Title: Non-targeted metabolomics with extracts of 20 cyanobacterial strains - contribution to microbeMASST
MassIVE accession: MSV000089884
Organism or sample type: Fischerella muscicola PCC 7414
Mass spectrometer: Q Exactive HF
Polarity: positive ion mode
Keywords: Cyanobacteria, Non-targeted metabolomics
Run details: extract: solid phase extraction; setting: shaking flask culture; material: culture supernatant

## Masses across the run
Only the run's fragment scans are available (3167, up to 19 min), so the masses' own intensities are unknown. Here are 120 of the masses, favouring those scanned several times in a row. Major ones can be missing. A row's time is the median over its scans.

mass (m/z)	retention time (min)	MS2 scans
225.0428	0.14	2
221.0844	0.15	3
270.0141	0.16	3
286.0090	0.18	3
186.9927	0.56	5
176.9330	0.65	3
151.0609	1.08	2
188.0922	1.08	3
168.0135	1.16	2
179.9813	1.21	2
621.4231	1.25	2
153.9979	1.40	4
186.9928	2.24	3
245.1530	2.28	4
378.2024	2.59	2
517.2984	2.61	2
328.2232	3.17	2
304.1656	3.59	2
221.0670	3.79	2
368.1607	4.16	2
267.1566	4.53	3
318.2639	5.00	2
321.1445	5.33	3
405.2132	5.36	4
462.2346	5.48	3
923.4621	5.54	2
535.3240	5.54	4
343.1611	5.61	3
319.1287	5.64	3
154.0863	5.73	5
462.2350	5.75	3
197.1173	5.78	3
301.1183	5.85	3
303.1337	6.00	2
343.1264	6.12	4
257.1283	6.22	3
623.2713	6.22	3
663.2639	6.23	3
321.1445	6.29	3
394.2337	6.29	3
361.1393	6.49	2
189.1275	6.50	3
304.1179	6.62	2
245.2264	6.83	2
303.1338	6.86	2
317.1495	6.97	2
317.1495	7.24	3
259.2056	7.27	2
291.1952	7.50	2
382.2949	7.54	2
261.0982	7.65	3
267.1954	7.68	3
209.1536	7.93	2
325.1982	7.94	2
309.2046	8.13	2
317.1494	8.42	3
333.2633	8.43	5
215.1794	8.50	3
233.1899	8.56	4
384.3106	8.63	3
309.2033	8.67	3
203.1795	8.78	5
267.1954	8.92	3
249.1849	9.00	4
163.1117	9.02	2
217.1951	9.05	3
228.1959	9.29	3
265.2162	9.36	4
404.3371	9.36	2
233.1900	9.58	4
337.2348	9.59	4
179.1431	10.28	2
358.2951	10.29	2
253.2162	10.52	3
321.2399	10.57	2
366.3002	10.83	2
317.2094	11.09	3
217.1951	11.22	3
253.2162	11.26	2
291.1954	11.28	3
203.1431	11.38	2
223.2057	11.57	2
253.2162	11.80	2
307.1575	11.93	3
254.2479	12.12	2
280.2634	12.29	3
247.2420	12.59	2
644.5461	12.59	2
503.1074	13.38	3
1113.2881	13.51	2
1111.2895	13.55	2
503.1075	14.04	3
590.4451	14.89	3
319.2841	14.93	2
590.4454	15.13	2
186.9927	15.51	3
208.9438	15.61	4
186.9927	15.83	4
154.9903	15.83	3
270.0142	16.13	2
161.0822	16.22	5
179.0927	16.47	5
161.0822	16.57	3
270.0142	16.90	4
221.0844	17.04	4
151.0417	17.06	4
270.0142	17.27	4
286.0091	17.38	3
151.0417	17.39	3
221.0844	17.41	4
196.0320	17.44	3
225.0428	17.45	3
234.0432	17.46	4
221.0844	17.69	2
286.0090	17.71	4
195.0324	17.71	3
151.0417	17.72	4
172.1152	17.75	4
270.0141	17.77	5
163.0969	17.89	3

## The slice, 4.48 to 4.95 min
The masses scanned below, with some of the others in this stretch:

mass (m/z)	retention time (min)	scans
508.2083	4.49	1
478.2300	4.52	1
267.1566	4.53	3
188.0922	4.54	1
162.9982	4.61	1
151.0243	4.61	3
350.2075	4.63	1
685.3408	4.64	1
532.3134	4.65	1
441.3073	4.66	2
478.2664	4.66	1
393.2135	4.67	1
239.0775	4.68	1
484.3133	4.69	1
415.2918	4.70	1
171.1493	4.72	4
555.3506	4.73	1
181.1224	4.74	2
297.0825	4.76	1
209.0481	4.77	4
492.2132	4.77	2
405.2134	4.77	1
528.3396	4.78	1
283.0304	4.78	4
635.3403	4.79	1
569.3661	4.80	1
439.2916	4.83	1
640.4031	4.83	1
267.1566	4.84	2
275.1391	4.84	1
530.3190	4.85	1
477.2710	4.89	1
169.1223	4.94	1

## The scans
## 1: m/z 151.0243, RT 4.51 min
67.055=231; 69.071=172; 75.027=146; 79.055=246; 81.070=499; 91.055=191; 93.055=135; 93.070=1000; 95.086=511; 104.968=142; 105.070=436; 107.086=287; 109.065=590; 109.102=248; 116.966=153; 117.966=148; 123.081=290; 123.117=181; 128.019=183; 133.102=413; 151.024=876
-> No formula scored well. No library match.

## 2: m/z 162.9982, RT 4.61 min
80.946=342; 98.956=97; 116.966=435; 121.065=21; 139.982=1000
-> Likely inorganic or metal-containing ion.

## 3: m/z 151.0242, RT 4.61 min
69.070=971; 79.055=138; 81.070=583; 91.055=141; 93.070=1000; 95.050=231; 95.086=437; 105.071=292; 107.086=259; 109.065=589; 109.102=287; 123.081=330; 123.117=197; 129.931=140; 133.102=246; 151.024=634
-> No formula scored well. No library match.

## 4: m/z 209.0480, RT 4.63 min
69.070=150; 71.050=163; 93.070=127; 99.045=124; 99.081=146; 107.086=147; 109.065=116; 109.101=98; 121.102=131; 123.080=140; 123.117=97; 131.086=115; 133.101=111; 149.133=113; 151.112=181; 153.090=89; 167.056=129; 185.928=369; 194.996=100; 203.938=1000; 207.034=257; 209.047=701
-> Likely inorganic or metal-containing ion. This scan alone may not settle the call.

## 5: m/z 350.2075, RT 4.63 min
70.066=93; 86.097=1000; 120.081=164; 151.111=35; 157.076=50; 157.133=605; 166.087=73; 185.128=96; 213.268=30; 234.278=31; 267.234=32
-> [M+H]+ of C18H27N3O4; probably Ile-Ala-Phe, CCC(C)C(N)C(=O)NC(C)C(=O)NC(Cc1ccccc1)C(=O)O or a near isomer. Likely class: Polypeptides.
Fragment ions:
- m/z 70.066 C4H8N+
- m/z 86.097 C5H12N+
- m/z 120.081 C8H10N+
- m/z 157.076 C10H9N2+
- m/z 157.133 C8H17N2O+
- m/z 166.087 C9H12NO2+
- m/z 185.128 C9H17N2O2+

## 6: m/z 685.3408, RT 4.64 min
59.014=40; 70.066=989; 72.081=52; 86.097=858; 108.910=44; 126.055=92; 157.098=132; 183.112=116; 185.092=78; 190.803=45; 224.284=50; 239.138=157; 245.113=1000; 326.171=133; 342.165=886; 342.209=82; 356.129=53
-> Low-mass fragments fit 157.098 C7H13N2O2+, 86.097 C5H12N+, 72.081 C4H10N+, 70.066 C4H8N+. No formula scored well. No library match.

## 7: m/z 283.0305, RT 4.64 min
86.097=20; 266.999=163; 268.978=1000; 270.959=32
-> Likely inorganic or metal-containing ion.

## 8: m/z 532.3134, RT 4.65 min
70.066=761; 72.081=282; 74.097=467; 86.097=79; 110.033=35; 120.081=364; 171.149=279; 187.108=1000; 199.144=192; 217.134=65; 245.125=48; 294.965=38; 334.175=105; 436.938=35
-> Best ion formula, uncertain: C27H42N5O6+. Another ion of the same compound would help confirm this.
Fragment ions:
- m/z 70.066 C4H8N+
- m/z 72.081 C4H10N+
- m/z 74.097 C4H12N+
- m/z 86.097 C5H12N+
- m/z 120.081 C8H10N+
- m/z 171.149 C9H19N2O+
- m/z 187.108 C8H15N2O3+
- m/z 199.144 C10H19N2O2+
- m/z 217.134 C13H17N2O+
- m/z 245.125 C9H17N4O4+

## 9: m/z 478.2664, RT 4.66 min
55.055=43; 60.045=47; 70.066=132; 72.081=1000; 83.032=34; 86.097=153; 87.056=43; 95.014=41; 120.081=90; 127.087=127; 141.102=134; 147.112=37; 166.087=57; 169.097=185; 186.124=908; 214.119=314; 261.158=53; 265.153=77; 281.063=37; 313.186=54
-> Ion C23H36N5O6+, likely [M+H]+ of C23H35N5O6; structure open. Likely class: Polypeptides.
Possible structures for C23H35N5O6 [M+H]+ (probability):
- CC(C)C(NC(=O)C(N)CC(N)=O)C(=O)NC(C(=O)NC(Cc1ccccc1)C(=O)O)C(C)C (in silico): 0.17
- none of these: 0.83
Fragment ions:
- m/z 55.055 C4H7+
- m/z 60.045 C2H6NO+
- m/z 70.066 C4H8N+
- m/z 72.081 C4H10N+
- m/z 86.097 C5H12N+
- m/z 87.056 C3H7N2O+
- m/z 120.081 C8H10N+
- m/z 127.087 C6H11N2O+
- m/z 141.102 C7H13N2O+
- m/z 166.087 C9H12NO2+
- m/z 169.097 C8H13N2O2+
- m/z 186.124 C8H16N3O2+
- m/z 214.119 C9H16N3O3+

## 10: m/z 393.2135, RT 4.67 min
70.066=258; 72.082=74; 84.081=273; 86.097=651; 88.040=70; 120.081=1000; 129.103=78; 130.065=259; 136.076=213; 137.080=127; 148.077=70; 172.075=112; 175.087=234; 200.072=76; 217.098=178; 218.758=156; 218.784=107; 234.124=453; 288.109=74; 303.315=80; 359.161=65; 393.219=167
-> Tentatively Asn-Phe-Leu, CC(C)CC(NC(=O)C(Cc1ccccc1)NC(=O)C(N)CC(N)=O)C(=O)O or a related isomer (C19H28N4O5, [M+H]+). Likely class: Polypeptides.
Possible structures for C19H28N4O5 [M+H]+ (probability):
- Asn-Phe-Leu, CC(C)CC(NC(=O)C(Cc1ccccc1)NC(=O)C(N)CC(N)=O)C(=O)O: 0.32
- Asn-Phe-Ile, CCC(C)C(NC(=O)C(Cc1ccccc1)NC(=O)C(N)CC(N)=O)C(=O)O: 0.09
- none of these: 0.59
Fragment ions:
- m/z 70.066 C4H8N+
- m/z 72.082 C4H10N+
- m/z 84.081 C5H10N+
- m/z 86.097 C5H12N+
- m/z 88.040 C3H6NO2+
- m/z 120.081 C8H10N+
- m/z 129.103 C6H13N2O+
- m/z 130.065 C9H8N+
- m/z 136.076 C8H10NO+
- m/z 148.077 C9H10NO+
- m/z 172.075 C11H10NO+
- m/z 175.087 C10H11N2O+
- m/z 200.072 C12H10NO2+
- m/z 217.098 C12H13N2O2+
- m/z 234.124 C12H16N3O2+
- m/z 393.219 C19H29N4O5+ precursor

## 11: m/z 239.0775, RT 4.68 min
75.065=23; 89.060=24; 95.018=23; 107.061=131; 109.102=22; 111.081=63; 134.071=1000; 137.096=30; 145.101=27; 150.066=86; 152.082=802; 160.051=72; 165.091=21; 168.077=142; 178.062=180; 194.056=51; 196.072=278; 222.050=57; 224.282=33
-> Ion C9H11N4O4+, likely [M+H]+ of C9H10N4O4; structure open.
Fragment ions:
- m/z 107.061 C6H7N2+
- m/z 111.081 C7H11O+
- m/z 134.071 C7H8N3+
- m/z 150.066 C7H8N3O+
- m/z 152.082 C7H10N3O+
- m/z 160.051 C8H6N3O+
- m/z 168.077 C7H10N3O2+
- m/z 178.062 C8H8N3O2+
- m/z 194.056 C8H8N3O3+
- m/z 196.072 C8H10N3O3+

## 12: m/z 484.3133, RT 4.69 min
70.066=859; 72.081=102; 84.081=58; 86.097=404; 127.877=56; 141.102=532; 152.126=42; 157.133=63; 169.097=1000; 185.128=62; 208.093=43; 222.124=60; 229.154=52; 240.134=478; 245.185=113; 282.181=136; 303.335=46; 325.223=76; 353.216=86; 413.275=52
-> Ion C23H42N5O6+, likely [M+H]+ of C23H41N5O6; structure open.
Possible structures for C23H41N5O6 [M+H]+ (probability):
- CCC(C)C(NC(=O)C(CC(C)C)NC(=O)C(C)NC(=O)C1CCCN1C(=O)C(C)N)C(=O)O (in silico): 0.07
- CCC(C)C(NC(=O)C(C)NC(=O)C1CCCN1)C(=O)NC(C(=O)NC(C)C(=O)O)C(C)CC (in silico): 0.06
- none of these: 0.87
Fragment ions:
- m/z 70.066 C4H8N+
- m/z 72.081 C4H10N+
- m/z 84.081 C5H10N+
- m/z 86.097 C5H12N+
- m/z 141.102 C7H13N2O+
- m/z 157.133 C8H17N2O+
- m/z 169.097 C8H13N2O2+
- m/z 185.128 C9H17N2O2+
- m/z 208.093 C6H14N3O5+
- m/z 222.124 C11H16N3O2+
- m/z 240.134 C11H18N3O3+
- m/z 282.181 C14H24N3O3+

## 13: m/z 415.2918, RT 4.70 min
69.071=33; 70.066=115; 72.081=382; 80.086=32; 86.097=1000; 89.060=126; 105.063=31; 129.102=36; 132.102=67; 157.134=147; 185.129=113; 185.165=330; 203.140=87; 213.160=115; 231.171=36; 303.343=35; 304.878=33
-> Ion C20H39N4O5+, likely [M+H]+ of C20H38N4O5; structure open. Likely class: Polypeptides.
Fragment ions:
- m/z 70.066 C4H8N+
- m/z 72.081 C4H10N+
- m/z 86.097 C5H12N+
- m/z 132.102 C6H14NO2+
- m/z 157.134 C8H17N2O+
- m/z 185.129 C9H17N2O2+
- m/z 185.165 C10H21N2O+
- m/z 203.140 C9H19N2O3+
- m/z 213.160 C11H21N2O2+

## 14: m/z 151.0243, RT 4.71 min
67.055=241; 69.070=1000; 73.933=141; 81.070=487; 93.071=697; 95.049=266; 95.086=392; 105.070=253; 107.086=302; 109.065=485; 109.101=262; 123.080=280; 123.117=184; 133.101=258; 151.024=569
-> No formula scored well. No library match.

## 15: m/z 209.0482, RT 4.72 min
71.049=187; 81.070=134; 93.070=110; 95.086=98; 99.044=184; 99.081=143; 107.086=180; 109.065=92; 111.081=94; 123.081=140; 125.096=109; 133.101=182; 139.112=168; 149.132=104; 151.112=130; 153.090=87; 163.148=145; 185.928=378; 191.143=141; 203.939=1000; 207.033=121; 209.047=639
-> Likely inorganic or metal-containing ion. This scan alone may not settle the call.

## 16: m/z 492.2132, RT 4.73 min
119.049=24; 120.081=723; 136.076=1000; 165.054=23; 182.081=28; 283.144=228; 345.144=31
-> Ion C27H30N3O6+, likely [M+H]+ of C27H29N3O6; structure open. Likely class: Polypeptides.
Possible structures for C27H29N3O6 [M+H]+ (probability):
- Tyr-Phe-Tyr, NC(Cc1ccc(O)cc1)C(=O)NC(Cc1ccccc1)C(=O)NC(Cc1ccc(O)cc1)C(=O)O: 0.26
- Phe-Tyr-Tyr, NC(Cc1ccccc1)C(=O)NC(Cc1ccc(O)cc1)C(=O)NC(Cc1ccc(O)cc1)C(=O)O: 0.19
- none of these: 0.55
Fragment ions:
- m/z 120.081 C8H10N+
- m/z 136.076 C8H10NO+
- m/z 283.144 C17H19N2O2+

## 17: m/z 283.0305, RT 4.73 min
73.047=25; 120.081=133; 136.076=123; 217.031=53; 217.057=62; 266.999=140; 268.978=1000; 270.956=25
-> Likely inorganic or metal-containing ion.

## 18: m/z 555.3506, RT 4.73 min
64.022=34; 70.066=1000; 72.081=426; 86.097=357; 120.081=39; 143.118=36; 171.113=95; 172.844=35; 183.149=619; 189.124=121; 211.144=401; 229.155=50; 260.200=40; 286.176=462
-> Best ion formula, uncertain: C26H47N6O7+. This spectrum alone may not be enough to confirm it.
Fragment ions:
- m/z 70.066 C4H8N+
- m/z 72.081 C4H10N+
- m/z 86.097 C5H12N+
- m/z 171.113 C8H15N2O2+
- m/z 183.149 C10H19N2O+
- m/z 189.124 C8H17N2O3+
- m/z 211.144 C11H19N2O2+
- m/z 229.155 C11H21N2O3+
- m/z 286.176 C13H24N3O4+

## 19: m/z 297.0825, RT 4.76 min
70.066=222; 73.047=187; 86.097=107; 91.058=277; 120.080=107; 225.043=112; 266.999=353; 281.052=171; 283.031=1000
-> Probably not a sample metabolite as such: iron adduct ion, FeC10H25O4S+.

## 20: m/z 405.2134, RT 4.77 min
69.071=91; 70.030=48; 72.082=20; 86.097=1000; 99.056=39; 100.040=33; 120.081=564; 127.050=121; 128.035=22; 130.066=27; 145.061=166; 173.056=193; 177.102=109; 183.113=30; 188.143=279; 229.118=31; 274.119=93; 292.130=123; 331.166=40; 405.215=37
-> Low-mass fragments fit 145.061 C5H9N2O3+, 127.050 C5H7N2O2+, 120.081 C8H10N+, 86.097 C5H12N+, 69.071 C5H9+. Formula candidates: C20H29N4O5+, score 0.20. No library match.

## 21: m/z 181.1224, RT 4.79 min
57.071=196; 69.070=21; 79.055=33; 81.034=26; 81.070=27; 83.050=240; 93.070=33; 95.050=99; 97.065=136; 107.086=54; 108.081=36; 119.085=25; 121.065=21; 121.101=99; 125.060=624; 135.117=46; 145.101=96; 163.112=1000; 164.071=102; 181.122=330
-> Ion C11H17O2+, likely [M+H]+ of C11H16O2; structure open.
Possible structures for C11H16O2 [M+H]+ (probability):
- 3-methyl-1-(7-oxabicyclo[2.2.1]heptan-2-yl)but-2-en-1-one, CC(C)=CC(=O)C1CC2CCC1O2: 0.10
- 2,2-dimethyl-5,6,7,8-tetrahydro-3H-chromen-4-one, CC1(C)CC(=O)C2=C(CCCC2)O1: 0.06
- CC(C)=CC(=O)CC1CCCC1=O (in silico): 0.03
- none of these: 0.81
Fragment ions:
- m/z 57.071 C4H9+
- m/z 83.050 C5H7O+
- m/z 95.050 C6H7O+
- m/z 97.065 C6H9O+
- m/z 107.086 C8H11+
- m/z 121.101 C9H13+
- m/z 125.060 C7H9O2+
- m/z 135.117 C10H15+
- m/z 145.101 C11H13+
- m/z 163.112 C11H15O+
- m/z 181.122 C11H17O2+ precursor

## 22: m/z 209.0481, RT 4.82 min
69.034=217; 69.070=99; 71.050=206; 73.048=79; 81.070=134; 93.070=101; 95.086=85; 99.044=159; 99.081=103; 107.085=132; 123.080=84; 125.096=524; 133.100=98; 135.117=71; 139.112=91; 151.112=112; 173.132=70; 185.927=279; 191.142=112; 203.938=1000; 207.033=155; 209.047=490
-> Likely inorganic or metal-containing ion. This scan alone may not settle the call.

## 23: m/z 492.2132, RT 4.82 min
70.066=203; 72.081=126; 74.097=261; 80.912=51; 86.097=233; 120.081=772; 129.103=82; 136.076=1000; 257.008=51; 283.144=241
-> Ion C27H30N3O6+, likely [M+H]+ of C27H29N3O6; structure open. Likely class: Polypeptides.
Possible structures for C27H29N3O6 [M+H]+ (probability):
- Tyr-Phe-Tyr, NC(Cc1ccc(O)cc1)C(=O)NC(Cc1ccccc1)C(=O)NC(Cc1ccc(O)cc1)C(=O)O: 0.26
- Phe-Tyr-Tyr, NC(Cc1ccccc1)C(=O)NC(Cc1ccc(O)cc1)C(=O)NC(Cc1ccc(O)cc1)C(=O)O: 0.19
- none of these: 0.55
Fragment ions:
- m/z 70.066 C4H8N+
- m/z 72.081 C4H10N+
- m/z 74.097 C4H12N+
- m/z 86.097 C5H12N+
- m/z 120.081 C8H10N+
- m/z 129.103 C6H13N2O+
- m/z 136.076 C8H10NO+

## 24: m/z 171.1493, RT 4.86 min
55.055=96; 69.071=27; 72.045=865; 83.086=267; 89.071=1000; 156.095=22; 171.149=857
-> Ion C9H19N2O+, likely [M+H]+ of C9H18N2O; structure open.
Possible structures for C9H18N2O [M+H]+ (probability):
- 3-Cyclohexyl-1,1-dimethylurea, CN(C)C(=O)NC1CCCCC1: 0.28
- none of these: 0.72
Fragment ions:
- m/z 55.055 C4H7+
- m/z 72.045 C3H6NO+
- m/z 83.086 C6H11+
- m/z 89.071 C3H9N2O+
- m/z 171.149 C9H19N2O+ precursor

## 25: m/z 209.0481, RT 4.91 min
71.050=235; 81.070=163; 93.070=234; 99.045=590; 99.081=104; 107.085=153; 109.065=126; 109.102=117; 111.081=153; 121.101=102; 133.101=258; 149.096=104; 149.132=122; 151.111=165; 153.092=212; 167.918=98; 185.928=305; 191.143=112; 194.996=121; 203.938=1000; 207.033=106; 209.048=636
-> Likely inorganic or metal-containing ion. This scan alone may not settle the call.

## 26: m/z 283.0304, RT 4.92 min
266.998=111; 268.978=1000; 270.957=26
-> Likely inorganic or metal-containing ion.

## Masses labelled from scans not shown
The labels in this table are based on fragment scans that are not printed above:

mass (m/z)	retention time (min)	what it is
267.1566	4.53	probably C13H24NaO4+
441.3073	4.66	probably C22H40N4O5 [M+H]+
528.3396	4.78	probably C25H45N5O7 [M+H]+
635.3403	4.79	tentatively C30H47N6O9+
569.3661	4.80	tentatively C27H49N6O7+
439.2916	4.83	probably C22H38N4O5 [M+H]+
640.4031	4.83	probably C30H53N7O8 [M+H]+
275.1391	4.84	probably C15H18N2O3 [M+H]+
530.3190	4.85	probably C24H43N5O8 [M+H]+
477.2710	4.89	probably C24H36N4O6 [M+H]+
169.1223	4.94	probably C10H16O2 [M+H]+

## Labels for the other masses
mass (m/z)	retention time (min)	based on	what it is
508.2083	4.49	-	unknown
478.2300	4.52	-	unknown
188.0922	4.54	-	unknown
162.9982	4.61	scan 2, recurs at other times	probably an inorganic or metal-containing ion (perhaps background, or a peak's tail)
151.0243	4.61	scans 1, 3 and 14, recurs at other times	unknown (perhaps background, or a peak's tail)
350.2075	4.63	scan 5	likely Ile-Ala-Phe or an isomer, C18H27N3O4 [M+H]+
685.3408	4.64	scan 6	unknown
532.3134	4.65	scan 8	tentatively C27H42N5O6+
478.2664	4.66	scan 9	probably C23H35N5O6 [M+H]+
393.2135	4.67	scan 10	tentatively Asn-Phe-Leu or an isomer, C19H28N4O5 [M+H]+
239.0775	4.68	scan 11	probably C9H10N4O4 [M+H]+
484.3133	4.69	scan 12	probably C23H41N5O6 [M+H]+
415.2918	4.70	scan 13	probably C20H38N4O5 [M+H]+
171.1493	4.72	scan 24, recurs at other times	probably C9H18N2O [M+H]+ (perhaps background, or a peak's tail)
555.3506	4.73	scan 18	tentatively C26H47N6O7+
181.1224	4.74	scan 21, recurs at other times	probably C11H16O2 [M+H]+ (perhaps background, or a peak's tail)
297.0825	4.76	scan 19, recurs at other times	probably an iron adduct ion (perhaps background, or a peak's tail)
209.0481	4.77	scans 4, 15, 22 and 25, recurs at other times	probably an inorganic or metal-containing ion (perhaps background, or a peak's tail)
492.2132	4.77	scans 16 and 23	probably C27H29N3O6 [M+H]+
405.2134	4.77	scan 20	unknown
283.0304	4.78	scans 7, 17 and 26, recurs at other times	probably an inorganic or metal-containing ion (perhaps background, or a peak's tail)
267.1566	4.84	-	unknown